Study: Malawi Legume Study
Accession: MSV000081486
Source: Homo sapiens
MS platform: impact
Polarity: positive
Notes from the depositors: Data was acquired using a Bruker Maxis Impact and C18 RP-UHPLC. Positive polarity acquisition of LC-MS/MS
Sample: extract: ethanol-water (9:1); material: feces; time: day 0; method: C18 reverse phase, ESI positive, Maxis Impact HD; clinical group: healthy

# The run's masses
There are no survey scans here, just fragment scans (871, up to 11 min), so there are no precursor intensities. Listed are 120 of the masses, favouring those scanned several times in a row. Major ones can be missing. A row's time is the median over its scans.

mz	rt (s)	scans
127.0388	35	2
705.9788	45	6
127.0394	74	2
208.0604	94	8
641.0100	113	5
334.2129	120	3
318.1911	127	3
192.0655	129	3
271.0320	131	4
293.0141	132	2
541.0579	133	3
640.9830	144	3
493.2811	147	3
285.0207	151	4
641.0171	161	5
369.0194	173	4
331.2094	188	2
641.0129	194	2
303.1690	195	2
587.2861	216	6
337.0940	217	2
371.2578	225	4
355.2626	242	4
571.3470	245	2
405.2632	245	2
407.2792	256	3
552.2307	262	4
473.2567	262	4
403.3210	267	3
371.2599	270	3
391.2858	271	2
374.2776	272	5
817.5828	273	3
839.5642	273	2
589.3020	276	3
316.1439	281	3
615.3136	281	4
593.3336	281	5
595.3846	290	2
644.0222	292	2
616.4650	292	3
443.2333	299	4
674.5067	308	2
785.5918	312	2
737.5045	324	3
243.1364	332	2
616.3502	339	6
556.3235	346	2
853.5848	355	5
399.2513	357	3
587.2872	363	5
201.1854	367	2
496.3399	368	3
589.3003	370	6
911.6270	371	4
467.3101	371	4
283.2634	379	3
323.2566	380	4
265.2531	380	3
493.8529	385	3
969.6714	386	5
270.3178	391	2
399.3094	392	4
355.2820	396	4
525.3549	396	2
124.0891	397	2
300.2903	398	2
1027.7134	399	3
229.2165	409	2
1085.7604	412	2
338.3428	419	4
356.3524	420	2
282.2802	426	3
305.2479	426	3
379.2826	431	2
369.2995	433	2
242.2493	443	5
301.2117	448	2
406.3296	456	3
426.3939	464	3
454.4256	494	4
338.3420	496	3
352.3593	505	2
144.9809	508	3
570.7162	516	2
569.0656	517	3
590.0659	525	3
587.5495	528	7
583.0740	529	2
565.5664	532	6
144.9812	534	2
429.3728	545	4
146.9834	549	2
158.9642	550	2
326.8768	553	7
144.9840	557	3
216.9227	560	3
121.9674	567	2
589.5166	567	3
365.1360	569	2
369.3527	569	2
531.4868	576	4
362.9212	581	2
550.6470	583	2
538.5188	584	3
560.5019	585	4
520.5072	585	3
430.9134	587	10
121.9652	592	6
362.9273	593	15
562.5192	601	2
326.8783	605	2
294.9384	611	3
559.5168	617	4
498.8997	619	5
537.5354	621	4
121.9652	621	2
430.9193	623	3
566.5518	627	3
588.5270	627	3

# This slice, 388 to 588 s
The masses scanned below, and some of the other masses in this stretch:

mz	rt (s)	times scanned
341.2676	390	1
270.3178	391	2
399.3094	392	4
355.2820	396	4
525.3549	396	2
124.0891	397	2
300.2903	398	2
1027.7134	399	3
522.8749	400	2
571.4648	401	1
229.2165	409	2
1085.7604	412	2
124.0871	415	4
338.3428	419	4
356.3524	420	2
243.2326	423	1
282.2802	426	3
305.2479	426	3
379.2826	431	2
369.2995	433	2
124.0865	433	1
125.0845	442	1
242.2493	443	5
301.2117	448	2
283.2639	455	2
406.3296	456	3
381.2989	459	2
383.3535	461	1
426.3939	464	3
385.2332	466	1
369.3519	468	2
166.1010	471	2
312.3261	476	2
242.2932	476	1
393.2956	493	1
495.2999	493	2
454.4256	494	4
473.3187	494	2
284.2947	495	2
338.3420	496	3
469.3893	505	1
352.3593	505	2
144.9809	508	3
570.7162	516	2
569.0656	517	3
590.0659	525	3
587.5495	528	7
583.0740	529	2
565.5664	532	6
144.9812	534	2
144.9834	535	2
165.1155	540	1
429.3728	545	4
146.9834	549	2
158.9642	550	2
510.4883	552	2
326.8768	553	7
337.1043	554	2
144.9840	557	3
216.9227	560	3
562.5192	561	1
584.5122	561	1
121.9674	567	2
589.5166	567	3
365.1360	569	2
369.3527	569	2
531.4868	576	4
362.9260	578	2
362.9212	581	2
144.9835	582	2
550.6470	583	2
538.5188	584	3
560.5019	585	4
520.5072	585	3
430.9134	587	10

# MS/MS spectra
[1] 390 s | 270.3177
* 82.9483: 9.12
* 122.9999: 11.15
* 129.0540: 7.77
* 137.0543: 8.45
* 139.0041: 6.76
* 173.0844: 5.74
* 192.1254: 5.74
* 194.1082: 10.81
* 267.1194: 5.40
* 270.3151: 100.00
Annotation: Best ion formula, uncertain: C18H40N+. A better scan would help confirm this.

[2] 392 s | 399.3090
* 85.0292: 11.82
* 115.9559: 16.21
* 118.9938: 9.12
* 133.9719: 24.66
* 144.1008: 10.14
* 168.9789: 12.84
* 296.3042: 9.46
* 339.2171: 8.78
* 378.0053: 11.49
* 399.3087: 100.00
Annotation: Best ion formula, uncertain: C21H44NaO5+. Another ion of the same compound would help confirm this.

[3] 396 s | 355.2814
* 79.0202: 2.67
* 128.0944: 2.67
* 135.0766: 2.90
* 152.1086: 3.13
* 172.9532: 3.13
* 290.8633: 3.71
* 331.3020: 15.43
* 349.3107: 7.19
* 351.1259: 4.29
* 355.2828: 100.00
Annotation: Best ion formula, uncertain: C21H39O4+. A better scan would help confirm this.

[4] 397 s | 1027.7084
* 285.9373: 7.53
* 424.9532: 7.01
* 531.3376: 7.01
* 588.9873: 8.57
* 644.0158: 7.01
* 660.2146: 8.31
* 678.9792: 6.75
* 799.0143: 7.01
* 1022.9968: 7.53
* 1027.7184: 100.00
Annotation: Best ion formula, uncertain: C51H104NaO18+. Another ion of the same compound would help confirm this.

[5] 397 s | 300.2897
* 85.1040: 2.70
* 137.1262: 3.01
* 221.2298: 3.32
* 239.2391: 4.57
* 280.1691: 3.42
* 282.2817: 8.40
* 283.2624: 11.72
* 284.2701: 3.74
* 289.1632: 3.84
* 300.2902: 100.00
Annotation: Ion formula C18H38NO2+; adduct and structure open.

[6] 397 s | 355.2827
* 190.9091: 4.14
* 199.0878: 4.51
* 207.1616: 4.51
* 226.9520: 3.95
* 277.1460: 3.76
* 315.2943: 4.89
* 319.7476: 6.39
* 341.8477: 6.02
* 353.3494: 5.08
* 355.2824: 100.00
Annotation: Best ion formula, uncertain: C21H39O4+. A better scan would help confirm this.

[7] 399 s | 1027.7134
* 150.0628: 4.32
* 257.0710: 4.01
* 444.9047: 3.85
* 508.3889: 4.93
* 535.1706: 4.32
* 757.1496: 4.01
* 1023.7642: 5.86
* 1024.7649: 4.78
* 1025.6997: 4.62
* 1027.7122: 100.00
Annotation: Best ion formula, uncertain: C51H104NaO18+. Another ion of the same compound would help confirm this.

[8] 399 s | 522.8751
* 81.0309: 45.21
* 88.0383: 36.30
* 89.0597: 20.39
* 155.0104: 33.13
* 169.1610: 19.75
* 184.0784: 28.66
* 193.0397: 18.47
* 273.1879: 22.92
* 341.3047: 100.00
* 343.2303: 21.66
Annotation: Low-mass fragments fit 89.0597 C4H9O2+, 88.0383 C3H6NO2+. Commonly read as 89.0597 (polyethylene glycol unit), though other structures fit.

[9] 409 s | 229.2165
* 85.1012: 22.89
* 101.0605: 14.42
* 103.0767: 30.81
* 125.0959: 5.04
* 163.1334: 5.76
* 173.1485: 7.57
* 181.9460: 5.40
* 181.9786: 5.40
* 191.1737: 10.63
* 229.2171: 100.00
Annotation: C14H29O2+; most likely C14H28O2 as [M+H]+. No structure assigned.

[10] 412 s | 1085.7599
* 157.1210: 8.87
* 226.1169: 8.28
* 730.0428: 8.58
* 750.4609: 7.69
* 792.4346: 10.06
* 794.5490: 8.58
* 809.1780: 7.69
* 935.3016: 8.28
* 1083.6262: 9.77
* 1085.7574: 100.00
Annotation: Best ion formula, uncertain: C54H110NaO19+. Another ion of the same compound would help confirm this.

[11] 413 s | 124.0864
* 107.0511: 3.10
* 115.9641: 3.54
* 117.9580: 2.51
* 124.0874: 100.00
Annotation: Best ion formula, uncertain: C6H10N3+.

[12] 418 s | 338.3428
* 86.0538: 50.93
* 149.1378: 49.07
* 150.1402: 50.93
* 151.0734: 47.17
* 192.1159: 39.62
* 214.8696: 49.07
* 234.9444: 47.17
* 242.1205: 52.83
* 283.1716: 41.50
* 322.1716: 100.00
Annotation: Best ion formula, uncertain: C22H44NO+. A better scan would help confirm this.

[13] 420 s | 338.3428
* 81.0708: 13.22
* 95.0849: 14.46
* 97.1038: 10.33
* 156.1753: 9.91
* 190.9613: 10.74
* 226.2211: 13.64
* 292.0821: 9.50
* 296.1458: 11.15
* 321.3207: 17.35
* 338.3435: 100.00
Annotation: Best ion formula, uncertain: C22H44NO+. A better scan would help confirm this.

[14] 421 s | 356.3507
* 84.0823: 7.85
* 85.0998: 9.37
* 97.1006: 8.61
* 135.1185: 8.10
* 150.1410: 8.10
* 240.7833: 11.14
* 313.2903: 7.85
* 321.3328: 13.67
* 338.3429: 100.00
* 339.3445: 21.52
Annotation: C22H46NO2+; most likely C22H45NO2 as [M+H]+. No structure assigned. (p = 0.79).
Peaks: m/z 338.3429 C22H44NO+ (H2O lost); m/z 97.1006 C7H13+

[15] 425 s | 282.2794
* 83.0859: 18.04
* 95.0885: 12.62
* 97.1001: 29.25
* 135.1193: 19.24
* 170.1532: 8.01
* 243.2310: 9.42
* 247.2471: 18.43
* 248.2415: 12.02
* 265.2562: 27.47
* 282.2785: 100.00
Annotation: Ion formula C18H36NO+; adduct and structure open.

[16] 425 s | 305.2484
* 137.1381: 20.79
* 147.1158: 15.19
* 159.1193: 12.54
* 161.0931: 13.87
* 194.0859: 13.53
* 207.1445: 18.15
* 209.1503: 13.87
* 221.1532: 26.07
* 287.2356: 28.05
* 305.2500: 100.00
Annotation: Ion formula C20H33O2+; adduct and structure open.

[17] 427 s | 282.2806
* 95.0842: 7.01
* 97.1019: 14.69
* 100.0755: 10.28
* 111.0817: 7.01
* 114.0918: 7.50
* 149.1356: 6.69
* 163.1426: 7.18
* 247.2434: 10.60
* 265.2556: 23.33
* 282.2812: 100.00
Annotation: Ion formula C18H36NO+; adduct and structure open.

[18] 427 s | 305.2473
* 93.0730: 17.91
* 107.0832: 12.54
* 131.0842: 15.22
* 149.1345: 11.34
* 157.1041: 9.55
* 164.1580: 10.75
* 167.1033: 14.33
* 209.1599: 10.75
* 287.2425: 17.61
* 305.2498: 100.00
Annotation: Ion formula C20H33O2+; adduct and structure open.

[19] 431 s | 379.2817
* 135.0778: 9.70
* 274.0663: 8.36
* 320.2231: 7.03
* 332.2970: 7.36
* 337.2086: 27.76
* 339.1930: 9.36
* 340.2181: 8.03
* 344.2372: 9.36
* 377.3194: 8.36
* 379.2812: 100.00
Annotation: Ion formula C21H40NaO4+; adduct and structure open. Another ion of the same compound would help confirm this.

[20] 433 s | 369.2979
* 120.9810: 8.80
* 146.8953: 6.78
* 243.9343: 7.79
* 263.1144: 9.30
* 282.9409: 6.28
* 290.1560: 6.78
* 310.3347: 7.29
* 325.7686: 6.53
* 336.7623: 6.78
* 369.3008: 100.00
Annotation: Best ion formula, uncertain: C22H41O4+. A better scan would help confirm this.

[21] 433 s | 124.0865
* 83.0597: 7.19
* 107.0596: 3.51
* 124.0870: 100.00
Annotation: Ion formula C6H10N3+; adduct and structure open. A better scan would help confirm this. (p = 0.96).
Peaks: m/z 124.0870 C6H10N3+ precursor; m/z 107.0596 C6H7N2+ (NH3 lost); m/z 83.0597 C4H7N2+ (C2H3N lost)

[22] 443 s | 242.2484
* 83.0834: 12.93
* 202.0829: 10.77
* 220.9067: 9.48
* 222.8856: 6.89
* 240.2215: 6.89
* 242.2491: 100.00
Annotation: Best ion formula, uncertain: C15H32NO+. A better scan would help confirm this.

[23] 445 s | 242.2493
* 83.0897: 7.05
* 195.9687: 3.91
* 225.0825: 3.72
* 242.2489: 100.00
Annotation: Best ion formula, uncertain: C15H32NO+. A better scan would help confirm this.

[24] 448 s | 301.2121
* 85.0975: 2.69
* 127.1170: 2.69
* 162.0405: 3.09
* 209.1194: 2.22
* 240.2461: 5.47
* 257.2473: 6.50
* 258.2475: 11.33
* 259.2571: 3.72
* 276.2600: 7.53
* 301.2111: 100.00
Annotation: Not annotated.

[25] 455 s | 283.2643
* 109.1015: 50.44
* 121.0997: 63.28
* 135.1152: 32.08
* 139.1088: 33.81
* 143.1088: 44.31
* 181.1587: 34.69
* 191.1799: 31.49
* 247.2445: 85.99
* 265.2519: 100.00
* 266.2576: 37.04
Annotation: Ion formula C18H35O2+; adduct and structure open. A better scan would help confirm this. Some main peaks are unassigned, so the spectrum may be mixed.

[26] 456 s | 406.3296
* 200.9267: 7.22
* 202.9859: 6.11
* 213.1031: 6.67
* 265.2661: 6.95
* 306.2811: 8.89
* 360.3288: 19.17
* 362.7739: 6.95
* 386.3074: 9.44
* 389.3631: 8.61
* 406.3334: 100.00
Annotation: Best ion formula, uncertain: C25H44NO3+. A better scan would help confirm this.

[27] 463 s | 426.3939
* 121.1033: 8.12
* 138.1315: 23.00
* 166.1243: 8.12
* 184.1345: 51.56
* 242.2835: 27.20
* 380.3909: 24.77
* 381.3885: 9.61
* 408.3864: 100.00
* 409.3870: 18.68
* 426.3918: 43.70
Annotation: Ion formula C26H52NO3+; adduct and structure open. A better scan would help confirm this. (p = 0.96).
Peaks: m/z 426.3918 C26H52NO3+ precursor; m/z 408.3864 C26H50NO2+ (H2O lost); m/z 380.3909 C25H50NO+ (CH2O2 lost); m/z 242.2835 C16H36N+; m/z 184.1345 C10H18NO2+

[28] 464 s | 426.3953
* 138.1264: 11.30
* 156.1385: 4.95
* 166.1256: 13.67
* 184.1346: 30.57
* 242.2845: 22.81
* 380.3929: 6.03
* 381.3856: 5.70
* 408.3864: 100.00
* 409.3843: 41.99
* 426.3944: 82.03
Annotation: Ion formula C26H52NO3+; adduct and structure open. A better scan would help confirm this. (p = 0.96).
Peaks: m/z 426.3944 C26H52NO3+ precursor; m/z 408.3864 C26H50NO2+ (H2O lost); m/z 242.2845 C16H36N+; m/z 184.1346 C10H18NO2+; m/z 156.1385 C9H18NO+

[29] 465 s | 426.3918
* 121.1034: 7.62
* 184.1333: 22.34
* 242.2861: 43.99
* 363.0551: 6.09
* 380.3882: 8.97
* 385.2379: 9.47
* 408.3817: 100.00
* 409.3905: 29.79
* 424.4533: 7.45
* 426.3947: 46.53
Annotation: C26H52NO3+; most likely C26H51NO3 as [M+H]+. No structure assigned. (p = 0.92). Class: Fatty Acyls.
Structure candidates for C26H51NO3 [M+H]+, most likely first: CCCCCCCCCCCCCCCCNC(=O)CCCCCCCCC(=O)O (in silico), p=0.18; something else, p=0.82
Peaks: m/z 426.3947 C26H52NO3+ precursor; m/z 408.3817 C26H50NO2+ (H2O lost); m/z 380.3882 C25H50NO+ (CH2O2 lost); m/z 242.2861 C16H36N+; m/z 184.1333 C10H18NO2+

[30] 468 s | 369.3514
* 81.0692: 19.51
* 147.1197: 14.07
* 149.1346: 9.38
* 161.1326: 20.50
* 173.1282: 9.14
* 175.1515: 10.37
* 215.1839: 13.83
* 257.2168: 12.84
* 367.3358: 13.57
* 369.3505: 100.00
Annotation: Ion formula C27H45+; adduct and structure open. A better scan would help confirm this.

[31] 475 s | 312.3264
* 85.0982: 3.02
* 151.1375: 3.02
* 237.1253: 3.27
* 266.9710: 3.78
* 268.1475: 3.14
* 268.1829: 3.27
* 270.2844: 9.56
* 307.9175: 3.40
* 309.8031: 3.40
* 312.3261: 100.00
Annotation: Best ion formula, uncertain: C20H42NO+. A better scan would help confirm this.

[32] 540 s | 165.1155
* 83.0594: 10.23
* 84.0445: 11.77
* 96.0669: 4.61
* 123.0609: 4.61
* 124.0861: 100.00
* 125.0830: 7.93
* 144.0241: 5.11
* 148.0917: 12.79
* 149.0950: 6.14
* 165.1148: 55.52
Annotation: Ion formula C8H13N4+; adduct and structure open. (p = 0.90).
Peaks: m/z 165.1148 C8H13N4+ precursor; m/z 125.0830 C5H9N4+ (C3H4 lost); m/z 124.0861 C6H10N3+ (C2H3N lost); m/z 83.0594 C4H7N2+ (C4H6N2 lost)

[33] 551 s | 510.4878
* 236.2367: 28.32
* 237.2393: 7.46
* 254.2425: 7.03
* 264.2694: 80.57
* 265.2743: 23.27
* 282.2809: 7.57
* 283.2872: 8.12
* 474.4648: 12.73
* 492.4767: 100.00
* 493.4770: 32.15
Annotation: [M+H]+ of Cer 32:1;O2, C32H63NO3 (rule-based lipid annotation).
Peaks: m/z 492.4767 C32H62NO2+ (H2O lost); m/z 474.4648 C32H60NO+ (2 H2O lost); m/z 282.2809 C18H36NO+; m/z 264.2694 C18H34N+; m/z 236.2367 C16H30N+

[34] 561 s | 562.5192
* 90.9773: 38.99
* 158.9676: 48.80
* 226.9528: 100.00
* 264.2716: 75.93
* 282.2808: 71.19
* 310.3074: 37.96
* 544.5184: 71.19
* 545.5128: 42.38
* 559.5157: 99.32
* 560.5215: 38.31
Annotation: ceramide; Cer 18:1;O2/18:2; C36H67NO3; [M+H]+.
Peaks: m/z 282.2808 C18H36NO+

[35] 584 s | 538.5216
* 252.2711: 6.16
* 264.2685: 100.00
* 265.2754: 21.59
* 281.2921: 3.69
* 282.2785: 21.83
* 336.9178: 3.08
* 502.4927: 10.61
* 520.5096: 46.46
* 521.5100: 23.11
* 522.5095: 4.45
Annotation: ceramide; Cer 18:1;O2/16:0; C34H67NO3; [M+H]+. Double-bond positions are not determined.
Peaks: m/z 520.5096 C34H66NO2+ (H2O lost); m/z 282.2785 C18H36NO+; m/z 264.2685 C18H34N+

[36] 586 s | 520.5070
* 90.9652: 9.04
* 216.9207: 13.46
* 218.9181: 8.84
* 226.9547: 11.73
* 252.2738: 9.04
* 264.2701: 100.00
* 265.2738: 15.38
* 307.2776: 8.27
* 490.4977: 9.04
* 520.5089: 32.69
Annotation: Elutes with scan 35, and together they fit one molecule, C34H67NO3, as [M+H]+ there and [M+H-H2O]+ here. So this ion is probably C34H66NO2+.
Peaks: m/z 520.5089 C34H66NO2+ precursor; m/z 490.4977 C33H64NO+ (CH2O lost); m/z 264.2701 C18H34N+

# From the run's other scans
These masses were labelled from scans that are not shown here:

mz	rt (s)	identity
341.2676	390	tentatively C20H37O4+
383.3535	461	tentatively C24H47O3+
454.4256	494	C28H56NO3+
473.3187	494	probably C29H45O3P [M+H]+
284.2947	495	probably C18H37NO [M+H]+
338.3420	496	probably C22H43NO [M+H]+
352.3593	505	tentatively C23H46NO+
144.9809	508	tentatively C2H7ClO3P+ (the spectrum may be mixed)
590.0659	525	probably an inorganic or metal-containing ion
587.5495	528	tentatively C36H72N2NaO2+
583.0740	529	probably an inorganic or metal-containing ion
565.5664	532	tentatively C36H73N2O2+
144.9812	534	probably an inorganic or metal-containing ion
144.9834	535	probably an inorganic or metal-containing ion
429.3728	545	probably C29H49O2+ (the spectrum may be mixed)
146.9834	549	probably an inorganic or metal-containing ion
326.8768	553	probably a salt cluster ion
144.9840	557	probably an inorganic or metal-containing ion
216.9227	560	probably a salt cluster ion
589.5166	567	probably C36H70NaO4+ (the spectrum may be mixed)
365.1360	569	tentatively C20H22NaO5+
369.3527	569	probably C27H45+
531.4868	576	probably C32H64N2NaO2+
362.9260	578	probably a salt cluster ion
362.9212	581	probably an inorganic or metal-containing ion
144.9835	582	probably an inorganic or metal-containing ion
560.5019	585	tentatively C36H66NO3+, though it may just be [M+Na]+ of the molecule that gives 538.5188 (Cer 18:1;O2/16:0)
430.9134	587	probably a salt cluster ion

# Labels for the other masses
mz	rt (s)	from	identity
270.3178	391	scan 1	tentatively C18H40N+
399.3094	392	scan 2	tentatively C21H44NaO5+
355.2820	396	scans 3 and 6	tentatively C21H39O4+
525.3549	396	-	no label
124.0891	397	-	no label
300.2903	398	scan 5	probably C18H38NO2+
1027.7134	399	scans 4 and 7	tentatively C51H104NaO18+
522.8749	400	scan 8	no label
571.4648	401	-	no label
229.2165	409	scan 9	probably C14H28O2 [M+H]+
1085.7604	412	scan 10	tentatively C54H110NaO19+
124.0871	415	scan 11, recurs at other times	tentatively C6H10N3+ (perhaps background, or a peak's tail)
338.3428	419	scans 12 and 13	tentatively C22H44NO+
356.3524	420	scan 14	probably C22H45NO2 [M+H]+
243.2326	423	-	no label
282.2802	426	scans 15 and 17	probably C18H36NO+
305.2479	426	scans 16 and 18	probably C20H33O2+
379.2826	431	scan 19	probably C21H40NaO4+
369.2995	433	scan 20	tentatively C22H41O4+
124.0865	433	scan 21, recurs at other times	probably C6H10N3+ (perhaps background, or a peak's tail)
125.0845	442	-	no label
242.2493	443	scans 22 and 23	tentatively C15H32NO+
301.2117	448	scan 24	no label
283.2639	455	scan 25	probably C18H35O2+ (the spectrum may be mixed)
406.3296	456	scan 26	tentatively C25H44NO3+
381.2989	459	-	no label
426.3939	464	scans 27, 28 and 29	probably C26H51NO3 [M+H]+
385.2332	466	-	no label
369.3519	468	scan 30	probably C27H45+
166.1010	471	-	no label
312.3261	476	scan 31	tentatively C20H42NO+
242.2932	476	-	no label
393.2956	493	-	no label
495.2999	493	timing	probably [M+Na]+ of the molecule that gives 473.3187 (C29H45O3P)
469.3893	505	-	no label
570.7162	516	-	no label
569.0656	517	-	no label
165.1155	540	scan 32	C8H13N4+
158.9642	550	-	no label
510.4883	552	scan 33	Cer 32:1;O2, C32H63NO3 [M+H]+
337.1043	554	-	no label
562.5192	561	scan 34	Cer 18:1;O2/18:2, C36H67NO3 [M+H]+
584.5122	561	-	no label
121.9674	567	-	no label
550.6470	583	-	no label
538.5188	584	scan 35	Cer 18:1;O2/16:0, C34H67NO3 [M+H]+
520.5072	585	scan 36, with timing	probably [M+H-H2O]+ of the molecule that gives 538.5188 (Cer 18:1;O2/16:0)

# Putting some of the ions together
- At 494 s, 2 masses probably come from one molecule, C29H45O3P: 473.3187 [M+H]+ and 495.2999 [M+Na]+.
- At 584 s, 2 masses probably come from one molecule, Cer 18:1;O2/16:0 (C34H67NO3): 538.5188 [M+H]+ and 520.5072 [M+H-H2O]+.